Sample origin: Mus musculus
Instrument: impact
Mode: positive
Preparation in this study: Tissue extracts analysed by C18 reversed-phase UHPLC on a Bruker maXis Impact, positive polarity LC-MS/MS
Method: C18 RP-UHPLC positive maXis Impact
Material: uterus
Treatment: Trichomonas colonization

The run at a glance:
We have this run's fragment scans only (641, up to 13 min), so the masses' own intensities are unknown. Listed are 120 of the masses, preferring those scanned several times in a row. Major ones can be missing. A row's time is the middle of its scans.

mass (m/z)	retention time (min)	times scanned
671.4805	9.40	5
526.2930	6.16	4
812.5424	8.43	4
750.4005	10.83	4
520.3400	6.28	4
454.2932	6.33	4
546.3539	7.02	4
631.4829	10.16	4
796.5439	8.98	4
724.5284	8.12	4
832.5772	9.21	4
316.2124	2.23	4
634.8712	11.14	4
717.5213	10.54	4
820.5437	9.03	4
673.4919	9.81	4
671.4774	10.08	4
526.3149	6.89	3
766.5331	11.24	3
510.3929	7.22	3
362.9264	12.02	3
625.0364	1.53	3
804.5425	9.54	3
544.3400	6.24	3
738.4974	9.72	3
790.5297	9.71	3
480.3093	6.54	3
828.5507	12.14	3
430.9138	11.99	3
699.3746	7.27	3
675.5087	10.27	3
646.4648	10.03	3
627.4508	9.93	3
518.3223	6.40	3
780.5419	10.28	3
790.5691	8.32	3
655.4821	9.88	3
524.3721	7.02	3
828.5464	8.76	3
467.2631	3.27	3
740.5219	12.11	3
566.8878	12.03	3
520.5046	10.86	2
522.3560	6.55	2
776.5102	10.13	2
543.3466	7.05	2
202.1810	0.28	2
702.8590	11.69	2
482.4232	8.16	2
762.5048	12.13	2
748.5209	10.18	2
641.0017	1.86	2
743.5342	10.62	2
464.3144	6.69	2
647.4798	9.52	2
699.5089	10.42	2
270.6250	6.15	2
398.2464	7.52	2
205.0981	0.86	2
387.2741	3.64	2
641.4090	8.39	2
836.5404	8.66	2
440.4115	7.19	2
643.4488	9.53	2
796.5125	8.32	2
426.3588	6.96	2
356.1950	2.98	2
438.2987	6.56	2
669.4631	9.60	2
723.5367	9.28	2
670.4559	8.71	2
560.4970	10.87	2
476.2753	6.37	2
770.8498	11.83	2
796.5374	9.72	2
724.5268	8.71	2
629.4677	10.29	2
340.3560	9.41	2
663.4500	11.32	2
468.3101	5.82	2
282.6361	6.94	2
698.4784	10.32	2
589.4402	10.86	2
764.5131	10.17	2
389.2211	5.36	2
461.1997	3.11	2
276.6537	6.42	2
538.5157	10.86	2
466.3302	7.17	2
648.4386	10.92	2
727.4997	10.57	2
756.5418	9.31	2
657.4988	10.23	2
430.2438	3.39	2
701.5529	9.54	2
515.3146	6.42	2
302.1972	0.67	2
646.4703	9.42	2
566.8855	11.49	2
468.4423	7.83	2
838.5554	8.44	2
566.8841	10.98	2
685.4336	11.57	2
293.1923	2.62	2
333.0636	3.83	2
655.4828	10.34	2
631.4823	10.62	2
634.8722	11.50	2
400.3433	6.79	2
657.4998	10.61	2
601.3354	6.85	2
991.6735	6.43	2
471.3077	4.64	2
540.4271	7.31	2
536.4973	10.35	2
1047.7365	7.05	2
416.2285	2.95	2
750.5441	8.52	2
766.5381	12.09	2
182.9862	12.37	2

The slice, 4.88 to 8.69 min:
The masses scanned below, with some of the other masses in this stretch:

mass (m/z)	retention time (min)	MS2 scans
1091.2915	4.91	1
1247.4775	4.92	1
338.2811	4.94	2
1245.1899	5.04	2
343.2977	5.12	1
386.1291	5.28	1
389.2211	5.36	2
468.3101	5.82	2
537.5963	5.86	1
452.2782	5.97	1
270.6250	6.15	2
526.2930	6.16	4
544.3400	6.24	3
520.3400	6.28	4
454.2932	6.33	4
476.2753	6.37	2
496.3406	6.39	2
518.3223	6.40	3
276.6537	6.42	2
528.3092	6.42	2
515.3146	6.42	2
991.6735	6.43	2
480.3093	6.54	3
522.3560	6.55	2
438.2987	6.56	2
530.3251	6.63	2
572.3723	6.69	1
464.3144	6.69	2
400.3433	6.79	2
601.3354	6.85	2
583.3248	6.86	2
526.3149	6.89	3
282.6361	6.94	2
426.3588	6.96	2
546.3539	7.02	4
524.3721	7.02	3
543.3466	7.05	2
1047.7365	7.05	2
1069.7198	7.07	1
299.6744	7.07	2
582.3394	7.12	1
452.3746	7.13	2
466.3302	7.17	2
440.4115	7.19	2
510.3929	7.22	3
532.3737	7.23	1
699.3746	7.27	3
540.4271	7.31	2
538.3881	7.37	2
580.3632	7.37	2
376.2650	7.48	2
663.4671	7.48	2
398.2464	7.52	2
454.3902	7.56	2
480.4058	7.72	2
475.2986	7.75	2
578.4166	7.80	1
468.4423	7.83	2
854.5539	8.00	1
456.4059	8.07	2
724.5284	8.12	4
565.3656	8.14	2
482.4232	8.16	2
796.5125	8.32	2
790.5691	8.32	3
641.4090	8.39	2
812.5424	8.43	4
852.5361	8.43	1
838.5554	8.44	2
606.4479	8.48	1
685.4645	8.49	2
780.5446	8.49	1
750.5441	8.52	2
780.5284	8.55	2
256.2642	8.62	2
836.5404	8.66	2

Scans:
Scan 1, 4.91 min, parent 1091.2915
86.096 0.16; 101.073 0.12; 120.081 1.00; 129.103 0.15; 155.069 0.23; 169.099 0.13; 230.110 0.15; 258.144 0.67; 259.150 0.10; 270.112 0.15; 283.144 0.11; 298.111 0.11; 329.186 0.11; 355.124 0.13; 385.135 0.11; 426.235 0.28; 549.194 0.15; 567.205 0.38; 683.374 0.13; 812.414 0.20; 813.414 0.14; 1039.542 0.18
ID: Low-mass fragments fit 129.103 C6H13N2O+, 120.081 C8H10N+. Possible markers: 120.081 (phenylalanine immonium).

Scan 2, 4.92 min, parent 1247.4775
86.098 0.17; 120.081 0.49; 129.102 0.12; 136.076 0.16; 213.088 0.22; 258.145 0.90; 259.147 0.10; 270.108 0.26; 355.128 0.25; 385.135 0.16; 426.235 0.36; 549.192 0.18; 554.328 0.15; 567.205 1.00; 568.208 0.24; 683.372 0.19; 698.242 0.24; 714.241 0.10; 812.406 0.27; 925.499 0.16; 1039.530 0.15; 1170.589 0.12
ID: Low-mass fragments fit 120.081 C8H10N+, 86.098 C5H12N+. Possible markers: 120.081 (phenylalanine immonium).

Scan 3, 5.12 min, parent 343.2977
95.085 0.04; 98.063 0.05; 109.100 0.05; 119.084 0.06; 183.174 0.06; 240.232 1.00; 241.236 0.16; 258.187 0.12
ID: Ion formula C19H39N2O3+; adduct and structure open. A better scan would help confirm this. Confidence 0.96.
Assigned peaks: 240.232 C15H30NO+ | 95.085 C7H11+

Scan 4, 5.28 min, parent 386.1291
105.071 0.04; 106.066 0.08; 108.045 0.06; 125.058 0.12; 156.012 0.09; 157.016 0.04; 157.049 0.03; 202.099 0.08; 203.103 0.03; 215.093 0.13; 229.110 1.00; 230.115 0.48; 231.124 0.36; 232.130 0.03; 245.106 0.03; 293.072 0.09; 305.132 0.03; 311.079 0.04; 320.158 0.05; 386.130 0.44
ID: Likely formula C18H19N5O3S ([M+H]+, ion C18H20N5O3S+). Confidence 0.98. Class: Benzene and substituted derivatives.
Assigned peaks: 386.130 C18H20N5O3S+ (precursor) | 293.072 C12H13N4O3S+ loss of C6H7N | 231.124 C12H15N4O+ | 229.110 C12H13N4O+ | 215.093 C11H11N4O+ | 156.012 C6H6NO2S+ | 125.058 C5H7N3O+• | 108.045 C6H6NO+ | 106.066 C7H8N+
Ranked candidates for C18H19N5O3S [M+H]+: Nc1ccc(S(=O)(=O)Nc2nc3ccccc3nc2N2CCOCC2)cc1 (11%) | not listed (89%)

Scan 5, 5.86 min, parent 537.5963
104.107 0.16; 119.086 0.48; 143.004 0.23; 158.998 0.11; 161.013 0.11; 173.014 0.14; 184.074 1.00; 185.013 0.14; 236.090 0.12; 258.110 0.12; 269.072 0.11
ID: Low-mass fragments fit 119.086 C9H11+, 104.107 C5H14NO+. Possible markers: 104.107 (choline).

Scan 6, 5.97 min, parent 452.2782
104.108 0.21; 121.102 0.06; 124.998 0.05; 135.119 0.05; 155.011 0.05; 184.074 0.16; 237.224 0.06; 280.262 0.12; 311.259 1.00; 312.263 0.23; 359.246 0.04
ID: Ion formula C21H43NO7P+; adduct and structure open. Confidence 1.00. Class: Glycerophospholipids.
Assigned peaks: 311.259 C19H35O3+ | 155.011 C3H8O5P+ | 121.102 C9H13+ | 104.108 C5H14NO+

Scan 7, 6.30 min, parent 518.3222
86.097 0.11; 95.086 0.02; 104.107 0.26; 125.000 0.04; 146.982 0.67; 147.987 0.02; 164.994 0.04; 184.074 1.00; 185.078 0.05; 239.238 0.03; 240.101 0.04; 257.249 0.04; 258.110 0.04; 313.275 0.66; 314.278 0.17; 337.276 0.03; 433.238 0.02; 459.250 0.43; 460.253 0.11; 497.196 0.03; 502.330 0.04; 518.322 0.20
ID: Ion formula C24H50NNaO7P+; adduct and structure open. Confidence 1.00.
Assigned peaks: 518.322 C24H50NNaO7P+ (precursor) | 459.250 C21H41NaO7P+ loss of C3H9N | 313.275 C19H37O3+ | 146.982 C2H5NaO4P+ | 104.107 C5H14NO+ | 86.097 C5H12N+

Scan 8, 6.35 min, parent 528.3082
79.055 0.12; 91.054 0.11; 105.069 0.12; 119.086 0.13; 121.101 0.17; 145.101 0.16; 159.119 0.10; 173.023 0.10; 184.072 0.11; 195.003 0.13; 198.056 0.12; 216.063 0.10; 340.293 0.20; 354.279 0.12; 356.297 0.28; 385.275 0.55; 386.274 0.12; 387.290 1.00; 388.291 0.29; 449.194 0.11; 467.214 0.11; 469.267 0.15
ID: Ion formula C27H47NO7P+; adduct and structure open. Confidence 1.00. Class: Glycerophospholipids.
Assigned peaks: 387.290 C25H39O3+ | 385.275 C25H37O3+ | 356.297 C24H38NO+ | 198.056 C12H8NO2+ | 145.101 C11H13+ | 121.101 C9H13+ | 119.086 C9H11+ | 91.054 C7H7+ | 79.055 C6H7+

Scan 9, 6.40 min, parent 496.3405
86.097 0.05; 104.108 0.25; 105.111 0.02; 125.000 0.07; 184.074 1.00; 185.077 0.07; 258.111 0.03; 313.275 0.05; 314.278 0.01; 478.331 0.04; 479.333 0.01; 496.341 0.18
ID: Level 3: LPC 16:0 | C24H50NO7P | [M+H]+.
Assigned peaks: 496.341 C24H51NO7P+ (precursor) | 478.331 C24H49NO6P+ loss of H2O | 313.275 C19H37O3+ | 125.000 C2H6O4P+ | 104.108 C5H14NO+ | 86.097 C5H12N+

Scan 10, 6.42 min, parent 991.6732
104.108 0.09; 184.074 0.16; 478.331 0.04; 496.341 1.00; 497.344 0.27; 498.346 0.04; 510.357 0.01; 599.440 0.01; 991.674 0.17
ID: Appears at about the same time as scan 9, and the two masses fit one molecule, C24H50NO7P, as [M+H]+ there and [2M+H]+ here. The ion is then C48H101N2O14P2+.
Assigned peaks: 991.674 C48H101N2O14P2+ (precursor) | 496.341 C24H51NO7P+ | 478.331 C24H49NO6P+ | 104.108 C5H14NO+

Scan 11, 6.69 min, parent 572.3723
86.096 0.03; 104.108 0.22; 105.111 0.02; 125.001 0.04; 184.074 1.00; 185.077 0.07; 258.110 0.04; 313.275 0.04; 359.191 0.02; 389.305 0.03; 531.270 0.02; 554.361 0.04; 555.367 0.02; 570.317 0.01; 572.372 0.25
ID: Level 3: LPC 22:4 | C30H54NO7P | [M+H]+. Double-bond position and branching are not determined.
Assigned peaks: 572.372 C30H55NO7P+ (precursor) | 554.361 C30H53NO6P+ loss of H2O | 125.001 C2H6O4P+ | 104.108 C5H14NO+

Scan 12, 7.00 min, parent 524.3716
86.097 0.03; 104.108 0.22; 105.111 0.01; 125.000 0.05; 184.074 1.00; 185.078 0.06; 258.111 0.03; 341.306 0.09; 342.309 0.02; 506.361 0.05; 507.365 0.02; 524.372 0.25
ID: lysophosphatidylcholine; LPC 18:0; C26H54NO7P; [M+H]+.
Assigned peaks: 524.372 C26H55NO7P+ (precursor) | 506.361 C26H53NO6P+ loss of H2O | 341.306 C21H41O3+ | 125.000 C2H6O4P+ | 104.108 C5H14NO+

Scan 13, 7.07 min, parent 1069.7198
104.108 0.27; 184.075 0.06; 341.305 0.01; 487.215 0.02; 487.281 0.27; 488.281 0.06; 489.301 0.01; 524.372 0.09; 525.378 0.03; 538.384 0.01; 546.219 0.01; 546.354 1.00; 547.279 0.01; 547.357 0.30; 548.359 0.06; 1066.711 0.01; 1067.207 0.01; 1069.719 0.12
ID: Appears at about the same time as scan 12, and together they fit one molecule, C26H54NO7P, as [M+H]+ there and [2M+Na]+ here. That would make the ion C52H108N2NaO14P2+.

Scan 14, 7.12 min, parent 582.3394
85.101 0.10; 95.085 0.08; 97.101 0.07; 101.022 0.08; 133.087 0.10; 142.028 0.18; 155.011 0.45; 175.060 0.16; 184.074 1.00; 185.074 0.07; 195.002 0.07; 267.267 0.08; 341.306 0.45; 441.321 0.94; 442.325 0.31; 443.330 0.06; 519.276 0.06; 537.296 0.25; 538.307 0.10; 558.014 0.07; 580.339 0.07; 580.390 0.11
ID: Ion formula C27H53NO10P+; adduct and structure open. Confidence 0.97. Class: Glycerophospholipids.
Assigned peaks: 519.276 C25H44O9P+ | 441.321 C25H45O6+ | 341.306 C21H41O3+ | 155.011 C3H8O5P+ | 133.087 C6H13O3+ | 97.101 C7H13+ | 95.085 C7H11+ | 85.101 C6H13+

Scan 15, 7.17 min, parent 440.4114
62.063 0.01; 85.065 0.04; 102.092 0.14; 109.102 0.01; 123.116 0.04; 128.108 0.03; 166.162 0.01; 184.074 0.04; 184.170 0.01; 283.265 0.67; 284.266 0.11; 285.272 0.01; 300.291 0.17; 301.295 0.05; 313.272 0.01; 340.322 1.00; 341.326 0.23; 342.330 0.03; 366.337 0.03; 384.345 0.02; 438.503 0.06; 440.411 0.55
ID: Likely formula C27H53NO3 ([M+H]+, ion C27H54NO3+). Confidence 0.94.
Assigned peaks: 440.411 C27H54NO3+ (precursor) | 340.322 C21H42NO2+ | 300.291 C18H38NO2+ | 283.265 C18H35O2+ | 102.092 C5H12NO+ | 85.065 C5H9O+
Ranked candidates for C27H53NO3 [M+H]+: CCCCCCCCCCCCCCCC(=O)OCCN1C(C)(C)CC(O)CC1(C)C (in silico) (20%) | not listed (80%)

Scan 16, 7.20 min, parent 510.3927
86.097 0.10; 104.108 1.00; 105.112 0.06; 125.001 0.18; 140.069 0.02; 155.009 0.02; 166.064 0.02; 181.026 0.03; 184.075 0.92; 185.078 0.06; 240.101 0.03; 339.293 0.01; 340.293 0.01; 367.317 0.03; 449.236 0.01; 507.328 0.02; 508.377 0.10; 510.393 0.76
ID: Lipid LPC O-18:0 (C26H56NO6P, [M+H]+), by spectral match. Compound class: ether lysophosphatidylcholine.
Assigned peaks: 510.393 C26H57NO6P+ (precursor) | 240.101 C8H19NO5P+ | 125.001 C2H6O4P+ | 104.108 C5H14NO+

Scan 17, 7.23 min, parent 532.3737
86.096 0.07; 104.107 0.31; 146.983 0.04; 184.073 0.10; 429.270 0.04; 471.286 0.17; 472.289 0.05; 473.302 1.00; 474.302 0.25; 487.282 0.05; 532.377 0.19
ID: Appears at about the same time as scan 16, and the two masses fit one molecule, C26H56NO6P, as [M+H]+ there and [M+Na]+ here. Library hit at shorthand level: LPC O-18:0 | C26H56NO6P | [M+Na]+. Belongs to ether lysophosphatidylcholine.
Assigned peaks: 532.377 C26H56NNaO6P+ (precursor) | 473.302 C23H47NaO6P+ loss of C3H9N | 146.983 C2H5NaO4P+ | 104.107 C5H14NO+ | 86.096 C5H12N+

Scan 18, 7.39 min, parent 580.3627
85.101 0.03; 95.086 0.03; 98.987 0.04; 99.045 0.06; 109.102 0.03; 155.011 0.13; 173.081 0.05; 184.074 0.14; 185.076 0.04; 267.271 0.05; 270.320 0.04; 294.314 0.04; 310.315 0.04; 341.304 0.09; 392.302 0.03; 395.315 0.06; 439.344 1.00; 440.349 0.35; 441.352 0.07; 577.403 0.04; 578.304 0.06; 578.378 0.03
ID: Ion formula C28H55NO9P+; adduct and structure open. Confidence 0.98. Class: Glycerophospholipids.
Assigned peaks: 439.344 C26H47O5+ | 173.081 C8H13O4+ | 155.011 C3H8O5P+ | 99.045 C5H7O2+

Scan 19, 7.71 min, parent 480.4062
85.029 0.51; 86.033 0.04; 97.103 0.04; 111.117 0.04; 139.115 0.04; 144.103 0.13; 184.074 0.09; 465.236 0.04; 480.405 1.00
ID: Ion formula C29H54NO4+; adduct and structure open. Confidence 0.98. Class: Fatty Acyls.
Assigned peaks: 480.405 C29H54NO4+ (precursor) | 144.103 C7H14NO2+ | 111.117 C8H15+ | 85.029 C4H5O2+

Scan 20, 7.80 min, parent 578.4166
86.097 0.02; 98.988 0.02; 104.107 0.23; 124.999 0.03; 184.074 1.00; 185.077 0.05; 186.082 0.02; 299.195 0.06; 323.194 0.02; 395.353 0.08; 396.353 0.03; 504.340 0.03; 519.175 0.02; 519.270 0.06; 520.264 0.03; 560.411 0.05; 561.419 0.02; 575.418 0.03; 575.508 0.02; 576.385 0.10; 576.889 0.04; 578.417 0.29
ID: Level 3: LPC 22:1 | C30H60NO7P | [M+H]+. The chain is known only by its carbons and double bonds.
Assigned peaks: 578.417 C30H61NO7P+ (precursor) | 560.411 C30H59NO6P+ loss of H2O | 395.353 C25H47O3+ | 104.107 C5H14NO+

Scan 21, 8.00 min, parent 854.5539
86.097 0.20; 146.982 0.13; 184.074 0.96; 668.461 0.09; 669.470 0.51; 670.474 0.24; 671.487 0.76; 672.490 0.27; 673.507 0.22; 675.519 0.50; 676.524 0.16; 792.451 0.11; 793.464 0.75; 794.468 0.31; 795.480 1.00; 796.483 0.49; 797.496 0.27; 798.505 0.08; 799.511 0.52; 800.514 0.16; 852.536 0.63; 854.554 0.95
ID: Precursor loses C3H9N to 795.480. Low-mass fragments fit 86.097 C5H12N+.

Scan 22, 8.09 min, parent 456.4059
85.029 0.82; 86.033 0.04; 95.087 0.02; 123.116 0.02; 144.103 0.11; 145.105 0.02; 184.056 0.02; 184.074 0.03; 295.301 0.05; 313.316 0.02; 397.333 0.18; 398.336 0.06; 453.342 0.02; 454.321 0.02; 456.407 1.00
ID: CAR 20:0, C27H53NO4, [M+H]+; acylcarnitine by its class-specific fragments.
Assigned peaks: 456.407 C27H54NO4+ (precursor) | 397.333 C24H45O4+ loss of C3H9N | 295.301 C20H39O+ | 144.103 C7H14NO2+ | 85.029 C4H5O2+

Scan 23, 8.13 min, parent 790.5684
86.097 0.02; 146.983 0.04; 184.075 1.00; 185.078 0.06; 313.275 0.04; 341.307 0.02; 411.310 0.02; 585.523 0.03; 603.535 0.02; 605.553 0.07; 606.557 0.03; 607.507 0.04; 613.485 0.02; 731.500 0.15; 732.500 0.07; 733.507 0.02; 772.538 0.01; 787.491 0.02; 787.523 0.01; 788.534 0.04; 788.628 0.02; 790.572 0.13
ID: Best ion formula, uncertain: C44H82NNaO7P+. Confidence 0.74.
Assigned peaks: 790.572 C44H82NNaO7P+ (precursor) | 731.500 C41H73NaO7P+ loss of C3H9N | 146.983 C2H5NaO4P+

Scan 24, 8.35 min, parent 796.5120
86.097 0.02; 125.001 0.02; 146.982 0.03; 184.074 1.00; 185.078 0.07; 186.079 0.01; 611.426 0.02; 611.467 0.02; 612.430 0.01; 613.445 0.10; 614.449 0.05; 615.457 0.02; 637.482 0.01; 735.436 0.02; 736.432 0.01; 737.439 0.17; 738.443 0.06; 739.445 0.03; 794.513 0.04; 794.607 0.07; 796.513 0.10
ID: Best ion formula, uncertain: C41H76NNaO10P+. Another ion of the same compound would help confirm this. Confidence 0.65.
Assigned peaks: 796.513 C41H76NNaO10P+ (precursor) | 737.439 C38H67NaO10P+ loss of C3H9N

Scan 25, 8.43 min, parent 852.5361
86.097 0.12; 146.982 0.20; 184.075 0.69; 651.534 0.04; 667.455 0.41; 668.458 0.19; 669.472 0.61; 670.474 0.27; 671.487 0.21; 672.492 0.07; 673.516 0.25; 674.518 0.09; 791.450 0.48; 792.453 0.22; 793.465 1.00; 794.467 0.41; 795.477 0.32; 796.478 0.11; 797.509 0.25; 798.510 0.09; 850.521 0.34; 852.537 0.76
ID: Precursor loses C3H9N to 793.465. Low-mass fragments fit 86.097 C5H12N+.

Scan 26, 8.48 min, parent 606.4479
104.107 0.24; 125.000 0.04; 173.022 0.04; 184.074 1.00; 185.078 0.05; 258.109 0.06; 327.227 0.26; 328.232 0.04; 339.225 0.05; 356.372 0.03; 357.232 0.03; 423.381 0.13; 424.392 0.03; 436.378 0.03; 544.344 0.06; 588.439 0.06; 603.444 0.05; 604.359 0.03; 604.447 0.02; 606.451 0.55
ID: Level 3: LPC 24:1 | C32H64NO7P | [M+H]+.
Assigned peaks: 588.439 C32H63NO6P+ loss of H2O | 104.107 C5H14NO+

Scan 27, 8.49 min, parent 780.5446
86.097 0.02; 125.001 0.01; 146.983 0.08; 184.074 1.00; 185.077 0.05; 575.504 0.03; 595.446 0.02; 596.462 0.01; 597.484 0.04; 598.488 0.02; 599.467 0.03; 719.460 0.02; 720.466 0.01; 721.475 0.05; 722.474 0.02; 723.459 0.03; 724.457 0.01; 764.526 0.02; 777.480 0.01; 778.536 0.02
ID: Likely the lipid PC 36:6 (C44H76NO8P, [M+H]+). The selected precursor is its M+2 isotope peak. Confidence 0.74.

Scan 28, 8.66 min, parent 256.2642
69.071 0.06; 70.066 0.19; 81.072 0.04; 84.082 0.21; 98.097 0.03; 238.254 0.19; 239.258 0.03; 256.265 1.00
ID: Likely formula C16H33NO ([M+H]+, ion C16H34NO+). Confidence 0.97.
Assigned peaks: 256.265 C16H34NO+ (precursor) | 238.254 C16H32N+ loss of H2O | 98.097 C6H12N+ | 84.082 C5H10N+ | 70.066 C4H8N+ | 69.071 C5H9+

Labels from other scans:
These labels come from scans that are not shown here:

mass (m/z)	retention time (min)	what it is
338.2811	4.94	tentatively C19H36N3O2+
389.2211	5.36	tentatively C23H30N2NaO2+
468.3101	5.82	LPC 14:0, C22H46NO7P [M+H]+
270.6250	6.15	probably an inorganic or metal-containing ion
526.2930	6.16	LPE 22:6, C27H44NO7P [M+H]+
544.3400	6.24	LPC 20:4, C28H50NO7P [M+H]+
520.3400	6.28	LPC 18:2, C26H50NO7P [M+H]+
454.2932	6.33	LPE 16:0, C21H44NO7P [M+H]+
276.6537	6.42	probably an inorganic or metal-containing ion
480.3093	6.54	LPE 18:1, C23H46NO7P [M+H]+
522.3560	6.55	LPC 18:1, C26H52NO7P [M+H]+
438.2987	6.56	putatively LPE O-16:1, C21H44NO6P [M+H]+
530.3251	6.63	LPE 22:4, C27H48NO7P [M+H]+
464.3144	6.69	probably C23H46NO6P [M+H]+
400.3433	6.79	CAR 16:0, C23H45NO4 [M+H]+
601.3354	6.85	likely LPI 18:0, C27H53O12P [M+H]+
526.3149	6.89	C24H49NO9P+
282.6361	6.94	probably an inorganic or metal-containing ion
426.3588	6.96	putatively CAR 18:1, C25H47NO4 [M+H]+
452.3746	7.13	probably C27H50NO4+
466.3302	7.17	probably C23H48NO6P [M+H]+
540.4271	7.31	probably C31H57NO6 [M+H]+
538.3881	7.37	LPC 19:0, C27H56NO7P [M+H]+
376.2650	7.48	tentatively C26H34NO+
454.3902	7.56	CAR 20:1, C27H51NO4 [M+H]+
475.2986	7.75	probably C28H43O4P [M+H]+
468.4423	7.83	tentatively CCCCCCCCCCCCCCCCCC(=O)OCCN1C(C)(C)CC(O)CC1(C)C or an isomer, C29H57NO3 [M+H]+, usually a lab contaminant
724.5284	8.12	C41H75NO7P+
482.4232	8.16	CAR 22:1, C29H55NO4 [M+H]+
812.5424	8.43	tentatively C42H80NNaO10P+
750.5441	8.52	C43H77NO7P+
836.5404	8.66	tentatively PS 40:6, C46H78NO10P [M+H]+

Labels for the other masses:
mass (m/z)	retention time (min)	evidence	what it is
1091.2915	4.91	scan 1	unassigned
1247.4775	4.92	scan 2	unassigned
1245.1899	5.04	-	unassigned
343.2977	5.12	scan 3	probably C19H39N2O3+
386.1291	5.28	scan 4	probably C18H19N5O3S [M+H]+
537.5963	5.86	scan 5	unassigned
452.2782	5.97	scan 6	C21H43NO7P+
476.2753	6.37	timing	probably [M+Na]+ of the molecule that gives 454.2932 (LPE 16:0)
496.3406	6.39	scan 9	LPC 16:0, C24H50NO7P [M+H]+
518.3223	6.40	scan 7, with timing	probably [M+Na]+ of the molecule that gives 496.3406 (LPC 16:0)
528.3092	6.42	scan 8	C27H47NO7P+
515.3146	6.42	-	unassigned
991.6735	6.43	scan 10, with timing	probably [2M+H]+ of the molecule that gives 496.3406 (LPC 16:0)
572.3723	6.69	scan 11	LPC 22:4, C30H54NO7P [M+H]+
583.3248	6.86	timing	probably [M+H-H2O]+ of the molecule that gives 601.3354 (likely LPI 18:0)
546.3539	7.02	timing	probably [M+Na]+ of the molecule that gives 524.3721 (LPC 18:0)
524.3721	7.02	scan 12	LPC 18:0, C26H54NO7P [M+H]+
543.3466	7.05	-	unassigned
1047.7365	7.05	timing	probably [2M+H]+ of the molecule that gives 524.3721 (LPC 18:0)
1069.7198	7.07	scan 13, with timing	probably [2M+Na]+ of the molecule that gives 524.3721 (LPC 18:0)
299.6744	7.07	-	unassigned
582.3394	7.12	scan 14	C27H53NO10P+
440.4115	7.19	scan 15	probably C27H53NO3 [M+H]+
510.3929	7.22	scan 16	putatively LPC O-18:0, C26H56NO6P [M+H]+
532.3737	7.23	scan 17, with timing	probably [M+Na]+ of the molecule that gives 510.3929 (putatively LPC O-18:0)
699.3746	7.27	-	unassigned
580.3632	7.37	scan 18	C28H55NO9P+
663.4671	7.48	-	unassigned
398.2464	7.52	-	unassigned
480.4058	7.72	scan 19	C29H54NO4+
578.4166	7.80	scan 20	LPC 22:1, C30H60NO7P [M+H]+
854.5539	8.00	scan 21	unassigned
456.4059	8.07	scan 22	CAR 20:0, C27H53NO4 [M+H]+
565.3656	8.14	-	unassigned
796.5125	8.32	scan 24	tentatively C41H76NNaO10P+
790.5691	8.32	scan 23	tentatively C44H82NNaO7P+
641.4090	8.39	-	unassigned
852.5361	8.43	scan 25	unassigned
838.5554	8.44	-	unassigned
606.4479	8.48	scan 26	LPC 24:1, C32H64NO7P [M+H]+
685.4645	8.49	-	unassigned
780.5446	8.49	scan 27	perhaps an isotope peak of C44H77NO8P+
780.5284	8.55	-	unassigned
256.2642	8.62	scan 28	probably C16H33NO [M+H]+

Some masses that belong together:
- At 6.33 min, 2 masses probably come from one molecule, LPE 16:0 (C21H44NO7P): 454.2932 [M+H]+ and 476.2753 [M+Na]+.
- At 6.39 min, 3 masses probably come from one molecule, LPC 16:0 (C24H50NO7P): 496.3406 [M+H]+, 518.3223 [M+Na]+ and 991.6735 [2M+H]+.
- At 6.85 min, 2 masses probably come from one molecule, likely LPI 18:0 (C27H53O12P): 601.3354 [M+H]+ and 583.3248 [M+H-H2O]+.
- At 7.02 min, 4 masses probably come from one molecule, LPC 18:0 (C26H54NO7P): 524.3721 [M+H]+, 546.3539 [M+Na]+, 1047.7365 [2M+H]+ and 1069.7198 [2M+Na]+.
- At 7.22 min, 2 masses probably come from one molecule, putatively LPC O-18:0 (C26H56NO6P): 510.3929 [M+H]+ and 532.3737 [M+Na]+.